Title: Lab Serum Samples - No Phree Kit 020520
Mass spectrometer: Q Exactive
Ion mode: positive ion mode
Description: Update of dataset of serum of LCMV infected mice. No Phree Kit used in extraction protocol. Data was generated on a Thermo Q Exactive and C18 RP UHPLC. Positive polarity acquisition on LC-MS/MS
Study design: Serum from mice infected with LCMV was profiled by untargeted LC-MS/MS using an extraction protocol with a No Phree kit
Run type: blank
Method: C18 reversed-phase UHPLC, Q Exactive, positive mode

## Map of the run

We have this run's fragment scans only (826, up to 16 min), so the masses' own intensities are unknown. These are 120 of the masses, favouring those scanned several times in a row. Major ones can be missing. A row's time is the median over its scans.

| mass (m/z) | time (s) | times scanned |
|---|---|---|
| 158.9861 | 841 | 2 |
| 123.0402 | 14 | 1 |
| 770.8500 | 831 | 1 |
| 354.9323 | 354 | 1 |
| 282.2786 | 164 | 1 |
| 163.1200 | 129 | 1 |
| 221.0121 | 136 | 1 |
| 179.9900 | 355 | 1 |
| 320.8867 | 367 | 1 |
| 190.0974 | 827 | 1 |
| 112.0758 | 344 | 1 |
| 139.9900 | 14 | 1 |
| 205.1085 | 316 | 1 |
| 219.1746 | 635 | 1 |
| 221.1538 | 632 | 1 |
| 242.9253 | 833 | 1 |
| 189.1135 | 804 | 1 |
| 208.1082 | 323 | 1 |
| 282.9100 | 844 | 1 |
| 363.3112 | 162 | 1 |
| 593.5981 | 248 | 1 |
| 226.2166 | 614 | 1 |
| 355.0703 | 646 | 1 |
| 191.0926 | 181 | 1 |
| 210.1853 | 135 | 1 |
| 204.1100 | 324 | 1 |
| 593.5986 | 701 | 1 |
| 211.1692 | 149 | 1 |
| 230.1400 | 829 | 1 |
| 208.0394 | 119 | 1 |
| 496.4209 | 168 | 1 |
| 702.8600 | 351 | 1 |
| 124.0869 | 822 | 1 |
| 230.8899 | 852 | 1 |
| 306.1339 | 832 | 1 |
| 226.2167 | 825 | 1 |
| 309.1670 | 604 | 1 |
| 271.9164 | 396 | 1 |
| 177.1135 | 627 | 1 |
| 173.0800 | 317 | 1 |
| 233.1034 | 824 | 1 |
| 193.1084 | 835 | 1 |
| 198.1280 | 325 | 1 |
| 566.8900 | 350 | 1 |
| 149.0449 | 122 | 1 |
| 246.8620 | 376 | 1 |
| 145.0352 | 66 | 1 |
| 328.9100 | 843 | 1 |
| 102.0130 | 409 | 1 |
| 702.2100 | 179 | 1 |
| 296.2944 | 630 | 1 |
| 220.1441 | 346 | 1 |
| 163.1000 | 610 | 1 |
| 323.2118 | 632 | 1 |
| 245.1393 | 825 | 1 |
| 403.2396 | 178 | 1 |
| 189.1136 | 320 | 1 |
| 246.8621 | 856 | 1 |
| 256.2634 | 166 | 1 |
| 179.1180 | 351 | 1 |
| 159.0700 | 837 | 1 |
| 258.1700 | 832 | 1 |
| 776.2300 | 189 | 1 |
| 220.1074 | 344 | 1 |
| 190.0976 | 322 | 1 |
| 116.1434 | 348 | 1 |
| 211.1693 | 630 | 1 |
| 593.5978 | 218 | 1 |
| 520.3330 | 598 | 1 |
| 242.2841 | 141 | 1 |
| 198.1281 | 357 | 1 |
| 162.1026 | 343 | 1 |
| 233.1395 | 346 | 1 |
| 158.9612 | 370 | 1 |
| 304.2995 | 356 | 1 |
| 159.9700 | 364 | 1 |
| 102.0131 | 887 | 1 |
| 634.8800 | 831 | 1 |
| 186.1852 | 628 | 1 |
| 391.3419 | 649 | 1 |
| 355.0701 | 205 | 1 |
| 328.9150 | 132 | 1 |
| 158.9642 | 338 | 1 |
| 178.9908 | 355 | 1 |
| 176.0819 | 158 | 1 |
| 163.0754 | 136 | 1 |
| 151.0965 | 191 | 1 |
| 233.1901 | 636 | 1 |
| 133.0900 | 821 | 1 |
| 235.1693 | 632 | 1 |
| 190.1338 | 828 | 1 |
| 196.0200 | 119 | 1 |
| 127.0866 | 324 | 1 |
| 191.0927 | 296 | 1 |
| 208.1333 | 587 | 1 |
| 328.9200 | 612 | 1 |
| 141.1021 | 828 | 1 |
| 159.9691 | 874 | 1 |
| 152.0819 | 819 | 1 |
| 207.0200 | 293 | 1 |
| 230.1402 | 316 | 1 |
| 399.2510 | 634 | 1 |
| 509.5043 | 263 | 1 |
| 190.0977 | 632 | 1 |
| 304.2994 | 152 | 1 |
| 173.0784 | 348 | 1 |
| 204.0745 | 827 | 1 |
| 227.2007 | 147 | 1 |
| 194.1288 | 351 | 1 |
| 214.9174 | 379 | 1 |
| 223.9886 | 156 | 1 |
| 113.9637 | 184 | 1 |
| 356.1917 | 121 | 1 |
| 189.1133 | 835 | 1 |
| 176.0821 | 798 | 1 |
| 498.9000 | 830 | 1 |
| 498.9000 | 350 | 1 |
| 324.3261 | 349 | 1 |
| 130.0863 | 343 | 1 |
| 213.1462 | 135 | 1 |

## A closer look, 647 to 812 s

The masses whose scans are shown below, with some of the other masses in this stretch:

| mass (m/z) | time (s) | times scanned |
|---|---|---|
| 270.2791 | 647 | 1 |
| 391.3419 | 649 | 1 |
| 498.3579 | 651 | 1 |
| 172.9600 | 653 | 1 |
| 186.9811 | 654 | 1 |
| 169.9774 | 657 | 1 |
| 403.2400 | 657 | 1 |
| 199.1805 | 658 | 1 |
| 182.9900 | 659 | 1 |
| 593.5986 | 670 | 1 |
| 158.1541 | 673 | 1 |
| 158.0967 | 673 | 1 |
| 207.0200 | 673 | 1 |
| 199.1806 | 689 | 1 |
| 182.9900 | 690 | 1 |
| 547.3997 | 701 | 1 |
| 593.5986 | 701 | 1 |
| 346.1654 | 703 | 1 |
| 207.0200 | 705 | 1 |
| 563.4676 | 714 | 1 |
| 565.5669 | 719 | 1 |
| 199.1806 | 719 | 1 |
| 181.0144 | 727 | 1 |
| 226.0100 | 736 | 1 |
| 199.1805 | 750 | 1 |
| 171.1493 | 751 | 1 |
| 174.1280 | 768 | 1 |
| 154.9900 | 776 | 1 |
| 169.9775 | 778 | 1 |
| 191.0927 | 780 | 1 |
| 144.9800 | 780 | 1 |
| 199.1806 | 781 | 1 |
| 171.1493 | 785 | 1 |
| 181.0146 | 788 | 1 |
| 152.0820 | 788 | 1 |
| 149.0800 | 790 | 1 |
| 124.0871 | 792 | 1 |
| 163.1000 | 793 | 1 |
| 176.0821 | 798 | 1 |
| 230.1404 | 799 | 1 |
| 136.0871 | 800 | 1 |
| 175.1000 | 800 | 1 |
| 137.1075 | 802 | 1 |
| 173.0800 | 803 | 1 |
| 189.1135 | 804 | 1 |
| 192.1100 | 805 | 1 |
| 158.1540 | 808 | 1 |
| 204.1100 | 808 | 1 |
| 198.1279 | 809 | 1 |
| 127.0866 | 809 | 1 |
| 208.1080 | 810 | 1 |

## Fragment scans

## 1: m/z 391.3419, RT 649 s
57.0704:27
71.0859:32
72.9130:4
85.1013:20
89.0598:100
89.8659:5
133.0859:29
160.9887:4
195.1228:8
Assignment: [M+H]+ of C22H46O5; a weak lead is 2-[2-[2-(2-tetradecoxyethoxy)ethoxy]ethoxy]ethanol, CCCCCCCCCCCCCCOCCOCCOCCOCCO or something close to it. (p = 0.52). Class: Organooxygen compounds.
Ranked candidates for C22H46O5 [M+H]+: 2-[2-[2-(2-tetradecoxyethoxy)ethoxy]ethoxy]ethanol, CCCCCCCCCCCCCCOCCOCCOCCOCCO 38% | not listed 62%
Fragment ions: m/z 195.1228 C8H19O5+ | m/z 85.1013 C6H13+ | m/z 71.0859 C5H11+ | m/z 57.0704 C4H9+

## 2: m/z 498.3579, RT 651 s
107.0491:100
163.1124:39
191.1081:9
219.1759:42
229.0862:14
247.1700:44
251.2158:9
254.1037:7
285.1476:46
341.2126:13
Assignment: Likely formula C31H44O4 ([M+NH4]+, ion C31H48NO4+). (p = 0.87).
Fragment ions: m/z 341.2126 C22H29O3+ | m/z 247.1700 C16H23O2+ | m/z 229.0862 C14H13O3+ | m/z 219.1759 C15H23O+ | m/z 191.1081 C12H15O2+ | m/z 163.1124 C11H15O+ | m/z 107.0491 C7H7O+

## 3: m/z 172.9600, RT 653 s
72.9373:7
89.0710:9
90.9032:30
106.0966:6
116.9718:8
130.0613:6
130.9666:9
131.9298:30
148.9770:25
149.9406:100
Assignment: Reads as inorganic or metal-containing ion. (p = 0.80)

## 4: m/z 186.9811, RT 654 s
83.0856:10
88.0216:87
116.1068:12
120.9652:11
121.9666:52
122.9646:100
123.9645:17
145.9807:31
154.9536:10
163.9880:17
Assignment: Precursor loses CH2O2 + H2O to 122.9646. No confident formula. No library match.

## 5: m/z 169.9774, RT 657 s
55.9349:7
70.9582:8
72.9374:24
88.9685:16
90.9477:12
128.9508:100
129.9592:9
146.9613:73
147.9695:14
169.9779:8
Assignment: Reads as inorganic or metal-containing ion. (p = 0.80)

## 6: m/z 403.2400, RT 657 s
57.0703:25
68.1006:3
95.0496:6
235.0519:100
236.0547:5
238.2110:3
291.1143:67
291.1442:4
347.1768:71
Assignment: Likely formula C24H35O3P ([M+H]+, ion C24H36O3P+).

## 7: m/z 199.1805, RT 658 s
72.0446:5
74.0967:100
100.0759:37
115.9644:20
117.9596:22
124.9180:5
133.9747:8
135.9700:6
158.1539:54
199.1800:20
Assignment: Ion formula C11H23N2O+; adduct and structure open. (p = 0.99). Class: Organic carbonic acids and derivatives.
Fragment ions: m/z 199.1800 C11H23N2O+ (precursor) | m/z 158.1539 C9H20NO+ loss of C2H3N | m/z 100.0759 C5H10NO+ loss of C6H13N | m/z 74.0967 C4H12N+ | m/z 72.0446 C3H6NO+

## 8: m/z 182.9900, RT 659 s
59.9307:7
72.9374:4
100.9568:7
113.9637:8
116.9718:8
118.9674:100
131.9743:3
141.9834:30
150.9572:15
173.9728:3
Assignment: Reads as inorganic or metal-containing ion. (p = 0.80)

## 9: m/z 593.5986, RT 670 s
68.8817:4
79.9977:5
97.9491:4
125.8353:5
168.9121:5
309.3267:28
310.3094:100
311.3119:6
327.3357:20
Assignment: Ion formula probably C38H77N2O2+. This spectrum alone may not be enough to confirm it.

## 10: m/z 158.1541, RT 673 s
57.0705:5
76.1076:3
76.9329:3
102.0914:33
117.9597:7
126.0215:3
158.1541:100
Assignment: Likely formula C9H19NO ([M+H]+, ion C9H20NO+). (p = 0.95).
Fragment ions: m/z 158.1541 C9H20NO+ (precursor) | m/z 102.0914 C5H12NO+ loss of C4H8 | m/z 57.0705 C4H9+

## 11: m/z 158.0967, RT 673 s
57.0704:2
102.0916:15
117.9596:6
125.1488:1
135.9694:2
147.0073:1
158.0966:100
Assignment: No confident formula. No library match.

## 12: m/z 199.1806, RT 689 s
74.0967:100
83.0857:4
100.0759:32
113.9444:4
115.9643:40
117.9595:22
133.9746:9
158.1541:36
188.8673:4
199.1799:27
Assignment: Ion formula C11H23N2O+; adduct and structure open. (p = 0.96). Class: Organic carbonic acids and derivatives.
Fragment ions: m/z 199.1799 C11H23N2O+ (precursor) | m/z 158.1541 C9H20NO+ loss of C2H3N | m/z 100.0759 C5H10NO+ loss of C6H13N | m/z 83.0857 C6H11+ | m/z 74.0967 C4H12N+

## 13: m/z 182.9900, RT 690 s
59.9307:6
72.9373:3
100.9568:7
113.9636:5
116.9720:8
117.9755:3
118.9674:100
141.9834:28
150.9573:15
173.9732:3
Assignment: Reads as inorganic or metal-containing ion. (p = 0.80)

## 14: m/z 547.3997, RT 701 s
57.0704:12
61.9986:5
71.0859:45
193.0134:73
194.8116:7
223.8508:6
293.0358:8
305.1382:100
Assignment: Ion formula C33H55O6+; adduct and structure open. (p = 1.00). Class: Benzene and substituted derivatives.
Fragment ions: m/z 193.0134 C9H5O5+ | m/z 71.0859 C5H11+ | m/z 57.0704 C4H9+

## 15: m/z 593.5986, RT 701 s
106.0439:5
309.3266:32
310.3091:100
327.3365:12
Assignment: Ion formula probably C38H77N2O2+. This spectrum alone may not be enough to confirm it.

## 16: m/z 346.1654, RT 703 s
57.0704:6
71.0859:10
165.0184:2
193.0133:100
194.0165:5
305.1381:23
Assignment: Formula candidates: C19H24NO5+ 0.86. Under C19H24NO5+: fragments: 193.0133 C9H5O5+, 71.0859 C5H11+, 57.0704 C4H9+. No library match.

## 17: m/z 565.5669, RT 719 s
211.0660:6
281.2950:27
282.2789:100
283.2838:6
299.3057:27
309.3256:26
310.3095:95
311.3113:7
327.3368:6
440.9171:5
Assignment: Ion formula probably C36H73N2O2+. This spectrum alone may not be enough to confirm it.

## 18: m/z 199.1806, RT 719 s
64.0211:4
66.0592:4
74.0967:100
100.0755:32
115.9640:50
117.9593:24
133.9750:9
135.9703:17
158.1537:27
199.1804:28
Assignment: Ion formula probably C11H23N2O+. This spectrum alone may not be enough to confirm it. (p = 0.81).
Ranked candidates for C11H22N2O [M+H]+: 3-cyclohexyl-1,1-diethylurea, CCN(CC)C(=O)NC1CCCCC1 14% | not listed 86%
Fragment ions: m/z 199.1804 C11H23N2O+ (precursor) | m/z 158.1537 C9H20NO+ loss of C2H3N | m/z 100.0755 C5H10NO+ loss of C6H13N | m/z 74.0967 C4H12N+

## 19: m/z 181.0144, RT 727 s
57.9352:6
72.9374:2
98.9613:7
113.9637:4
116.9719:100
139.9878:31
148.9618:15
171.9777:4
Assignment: Reads as inorganic or metal-containing ion. (p = 0.80)

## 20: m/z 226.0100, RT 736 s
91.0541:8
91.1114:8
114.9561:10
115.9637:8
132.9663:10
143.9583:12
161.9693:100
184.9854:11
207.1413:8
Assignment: Reads as inorganic or metal-containing ion. (p = 0.80)

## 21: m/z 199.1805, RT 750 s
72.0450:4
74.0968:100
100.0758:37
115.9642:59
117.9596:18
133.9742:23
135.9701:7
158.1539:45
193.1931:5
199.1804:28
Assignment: Ion formula C11H23N2O+; adduct and structure open. (p = 0.96). Class: Organic carbonic acids and derivatives.
Fragment ions: m/z 199.1804 C11H23N2O+ (precursor) | m/z 158.1539 C9H20NO+ loss of C2H3N | m/z 100.0758 C5H10NO+ loss of C6H13N | m/z 74.0968 C4H12N+ | m/z 72.0450 C3H6NO+

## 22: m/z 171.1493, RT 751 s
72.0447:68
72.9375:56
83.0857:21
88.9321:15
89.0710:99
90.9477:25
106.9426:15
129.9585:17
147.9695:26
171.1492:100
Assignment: Likely formula C9H18N2O ([M+H]+, ion C9H19N2O+). (p = 0.96).
Ranked candidates for C9H18N2O [M+H]+: 3-Cyclohexyl-1,1-dimethylurea, CN(C)C(=O)NC1CCCCC1 29% | not listed 71%
Fragment ions: m/z 171.1492 C9H19N2O+ (precursor) | m/z 89.0710 C3H9N2O+ loss of C6H10 | m/z 83.0857 C6H11+ loss of C3H8N2O | m/z 72.0447 C3H6NO+ loss of C6H13N

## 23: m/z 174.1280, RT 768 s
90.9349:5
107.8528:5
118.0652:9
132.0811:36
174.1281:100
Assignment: Likely formula C12H15N ([M+H]+, ion C12H16N+). (p = 0.90).
Fragment ions: m/z 174.1281 C12H16N+ (precursor) | m/z 132.0811 C9H10N+ loss of C3H6 | m/z 118.0652 C8H8N+ loss of C4H8

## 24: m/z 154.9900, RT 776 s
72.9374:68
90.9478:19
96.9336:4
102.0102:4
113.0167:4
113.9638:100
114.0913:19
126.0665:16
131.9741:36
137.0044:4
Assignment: Reads as inorganic or metal-containing ion. (p = 0.80)

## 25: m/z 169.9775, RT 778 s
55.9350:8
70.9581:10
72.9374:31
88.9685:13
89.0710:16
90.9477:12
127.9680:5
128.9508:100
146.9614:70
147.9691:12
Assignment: Reads as inorganic or metal-containing ion. (p = 0.80)

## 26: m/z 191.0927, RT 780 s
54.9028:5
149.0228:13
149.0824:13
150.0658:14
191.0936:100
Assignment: Ion formula probably C9H11N4O+. This spectrum alone may not be enough to confirm it. (p = 0.69).
Fragment ions: m/z 191.0936 C9H11N4O+ (precursor) | m/z 150.0658 C7H8N3O+ loss of C2H3N | m/z 149.0824 C7H9N4+ loss of C2H2O

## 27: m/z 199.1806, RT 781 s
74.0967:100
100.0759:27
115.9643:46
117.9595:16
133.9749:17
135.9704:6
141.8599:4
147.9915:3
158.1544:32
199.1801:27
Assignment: Ion formula C11H23N2O+; adduct and structure open. (p = 0.96). Class: Organic carbonic acids and derivatives.
Fragment ions: m/z 199.1801 C11H23N2O+ (precursor) | m/z 158.1544 C9H20NO+ loss of C2H3N | m/z 100.0759 C5H10NO+ loss of C6H13N | m/z 74.0967 C4H12N+

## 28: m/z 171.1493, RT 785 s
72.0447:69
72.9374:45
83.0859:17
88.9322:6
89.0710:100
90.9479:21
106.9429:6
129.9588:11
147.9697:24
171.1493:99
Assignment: Likely formula C9H18N2O ([M+H]+, ion C9H19N2O+). (p = 0.97).
Ranked candidates for C9H18N2O [M+H]+: 3-Cyclohexyl-1,1-dimethylurea, CN(C)C(=O)NC1CCCCC1 29% | not listed 71%
Fragment ions: m/z 171.1493 C9H19N2O+ (precursor) | m/z 89.0710 C3H9N2O+ loss of C6H10 | m/z 83.0859 C6H11+ loss of C3H8N2O | m/z 72.0447 C3H6NO+ loss of C6H13N

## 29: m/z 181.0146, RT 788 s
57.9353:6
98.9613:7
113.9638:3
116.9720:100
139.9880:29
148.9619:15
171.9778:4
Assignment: Reads as inorganic or metal-containing ion. (p = 0.80)

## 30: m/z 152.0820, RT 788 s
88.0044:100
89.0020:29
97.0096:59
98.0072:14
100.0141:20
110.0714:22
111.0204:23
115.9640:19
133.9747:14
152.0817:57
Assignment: Ion formula probably C7H10N3O+.

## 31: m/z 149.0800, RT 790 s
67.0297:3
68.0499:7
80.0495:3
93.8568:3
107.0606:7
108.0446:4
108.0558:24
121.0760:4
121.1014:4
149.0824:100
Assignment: No confident formula. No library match.

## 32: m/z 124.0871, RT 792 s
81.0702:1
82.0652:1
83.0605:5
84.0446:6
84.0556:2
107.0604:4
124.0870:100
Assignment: Ion formula C6H10N3+; adduct and structure open. (p = 1.00). Class: Diazines.
Fragment ions: m/z 124.0870 C6H10N3+ (precursor) | m/z 107.0604 C6H7N2+ loss of NH3 | m/z 84.0556 C3H6N3+ loss of C3H4 | m/z 83.0605 C4H7N2+ loss of C2H3N | m/z 82.0652 C5H8N+ loss of CH2N2

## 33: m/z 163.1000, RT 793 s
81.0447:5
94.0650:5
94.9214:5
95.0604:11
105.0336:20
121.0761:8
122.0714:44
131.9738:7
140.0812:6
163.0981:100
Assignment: Ion formula C8H11N4+; adduct and structure open. (p = 0.91).
Fragment ions: m/z 163.0981 C8H11N4+ (precursor) | m/z 122.0714 C6H8N3+ loss of C2H3N | m/z 121.0761 C7H9N2+ loss of CH2N2 | m/z 95.0604 C5H7N2+ loss of C3H4N2 | m/z 94.0650 C6H8N+ loss of C2H3N3 | m/z 81.0447 C4H5N2+ loss of C4H6N2

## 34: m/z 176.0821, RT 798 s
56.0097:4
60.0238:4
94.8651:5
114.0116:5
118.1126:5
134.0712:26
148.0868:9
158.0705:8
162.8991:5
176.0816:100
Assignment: Likely formula C9H9N3O ([M+H]+, ion C9H10N3O+).

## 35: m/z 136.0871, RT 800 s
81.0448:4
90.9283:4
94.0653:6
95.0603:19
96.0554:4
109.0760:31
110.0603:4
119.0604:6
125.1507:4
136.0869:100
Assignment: Ion formula C7H10N3+; adduct and structure open. (p = 1.00).
Fragment ions: m/z 136.0869 C7H10N3+ (precursor) | m/z 119.0604 C7H7N2+ loss of NH3 | m/z 109.0760 C6H9N2+ loss of HCN | m/z 96.0554 C4H6N3+ loss of C3H4 | m/z 95.0603 C5H7N2+ loss of C2H3N | m/z 94.0653 C6H8N+ loss of CH2N2 | m/z 81.0448 C4H5N2+ loss of C3H5N

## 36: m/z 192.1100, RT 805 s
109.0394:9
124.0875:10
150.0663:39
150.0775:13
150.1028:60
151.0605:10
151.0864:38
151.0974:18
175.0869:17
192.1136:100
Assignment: No confident formula. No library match.

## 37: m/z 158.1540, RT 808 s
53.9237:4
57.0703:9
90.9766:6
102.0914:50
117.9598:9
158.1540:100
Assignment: Likely formula C9H19NO ([M+H]+, ion C9H20NO+). (p = 0.91).
Fragment ions: m/z 158.1540 C9H20NO+ (precursor) | m/z 102.0914 C5H12NO+ loss of C4H8 | m/z 57.0703 C4H9+

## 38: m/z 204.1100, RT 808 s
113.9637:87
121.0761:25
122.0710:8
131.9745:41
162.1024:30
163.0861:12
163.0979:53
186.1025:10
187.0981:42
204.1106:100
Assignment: No confident formula. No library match.

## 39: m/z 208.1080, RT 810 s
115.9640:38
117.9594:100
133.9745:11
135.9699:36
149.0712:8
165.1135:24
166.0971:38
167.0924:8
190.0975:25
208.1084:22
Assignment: Ion formula probably C10H14N3O2+. This spectrum alone may not be enough to confirm it. Much of the strong signal is not assigned to this ion.

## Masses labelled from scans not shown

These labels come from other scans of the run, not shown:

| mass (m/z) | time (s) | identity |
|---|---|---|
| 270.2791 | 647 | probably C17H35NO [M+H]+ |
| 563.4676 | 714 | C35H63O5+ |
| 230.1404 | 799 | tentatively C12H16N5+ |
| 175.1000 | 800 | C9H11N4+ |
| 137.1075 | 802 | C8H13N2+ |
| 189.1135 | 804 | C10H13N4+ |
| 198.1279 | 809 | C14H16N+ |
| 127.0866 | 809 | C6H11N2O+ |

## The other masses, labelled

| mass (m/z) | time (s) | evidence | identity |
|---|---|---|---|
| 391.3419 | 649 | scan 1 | tentatively 2-[2-[2-(2-tetradecoxyethoxy)ethoxy]ethoxy]ethanol or an isomer, C22H46O5 [M+H]+, usually a lab contaminant |
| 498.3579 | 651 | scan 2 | probably C31H44O4 [M+NH4]+ |
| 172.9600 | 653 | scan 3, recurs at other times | probably an inorganic or metal-containing ion (perhaps background, or a peak's tail) |
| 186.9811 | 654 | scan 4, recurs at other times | unassigned (perhaps background, or a peak's tail) |
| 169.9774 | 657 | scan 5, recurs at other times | probably an inorganic or metal-containing ion (perhaps background, or a peak's tail) |
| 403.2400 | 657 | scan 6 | probably C24H35O3P [M+H]+ |
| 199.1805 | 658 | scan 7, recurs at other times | C11H23N2O+ (perhaps background, or a peak's tail) |
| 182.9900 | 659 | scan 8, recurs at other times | probably an inorganic or metal-containing ion (perhaps background, or a peak's tail) |
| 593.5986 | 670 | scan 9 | tentatively C38H77N2O2+ |
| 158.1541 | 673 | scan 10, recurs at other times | probably C9H19NO [M+H]+ (perhaps background, or a peak's tail) |
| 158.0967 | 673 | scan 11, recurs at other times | unassigned (perhaps background, or a peak's tail) |
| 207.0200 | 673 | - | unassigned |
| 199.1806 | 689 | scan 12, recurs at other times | C11H23N2O+ (perhaps background, or a peak's tail) |
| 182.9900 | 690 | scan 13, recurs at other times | probably an inorganic or metal-containing ion (perhaps background, or a peak's tail) |
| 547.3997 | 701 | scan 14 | C33H55O6+ |
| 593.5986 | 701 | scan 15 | tentatively C38H77N2O2+ |
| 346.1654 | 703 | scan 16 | unassigned |
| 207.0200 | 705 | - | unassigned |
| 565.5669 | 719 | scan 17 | tentatively C36H73N2O2+ |
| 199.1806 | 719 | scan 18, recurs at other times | tentatively C11H23N2O+ (perhaps background, or a peak's tail) |
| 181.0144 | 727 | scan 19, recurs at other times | probably an inorganic or metal-containing ion (perhaps background, or a peak's tail) |
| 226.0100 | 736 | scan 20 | probably an inorganic or metal-containing ion |
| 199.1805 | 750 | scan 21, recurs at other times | C11H23N2O+ (perhaps background, or a peak's tail) |
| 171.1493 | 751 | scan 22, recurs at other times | probably C9H18N2O [M+H]+ (perhaps background, or a peak's tail) |
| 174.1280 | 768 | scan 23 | probably C12H15N [M+H]+ |
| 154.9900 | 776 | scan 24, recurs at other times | probably an inorganic or metal-containing ion (perhaps background, or a peak's tail) |
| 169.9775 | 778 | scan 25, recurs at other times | probably an inorganic or metal-containing ion (perhaps background, or a peak's tail) |
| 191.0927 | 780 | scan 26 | tentatively C9H11N4O+ |
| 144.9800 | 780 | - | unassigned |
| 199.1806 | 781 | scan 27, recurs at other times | C11H23N2O+ (perhaps background, or a peak's tail) |
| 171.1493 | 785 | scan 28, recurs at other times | probably C9H18N2O [M+H]+ (perhaps background, or a peak's tail) |
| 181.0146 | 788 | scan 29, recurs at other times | probably an inorganic or metal-containing ion (perhaps background, or a peak's tail) |
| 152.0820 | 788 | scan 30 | tentatively C7H10N3O+ |
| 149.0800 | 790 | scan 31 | unassigned |
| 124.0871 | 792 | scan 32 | C6H10N3+ |
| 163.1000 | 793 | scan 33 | C8H11N4+ |
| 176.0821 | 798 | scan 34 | probably C9H9N3O [M+H]+ |
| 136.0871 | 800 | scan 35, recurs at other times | C7H10N3+ (perhaps background, or a peak's tail) |
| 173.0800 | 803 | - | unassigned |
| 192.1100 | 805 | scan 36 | unassigned |
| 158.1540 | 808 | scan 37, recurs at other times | probably C9H19NO [M+H]+ (perhaps background, or a peak's tail) |
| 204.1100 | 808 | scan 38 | unassigned |
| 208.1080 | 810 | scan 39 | tentatively C10H14N3O2+ (the spectrum may be mixed) |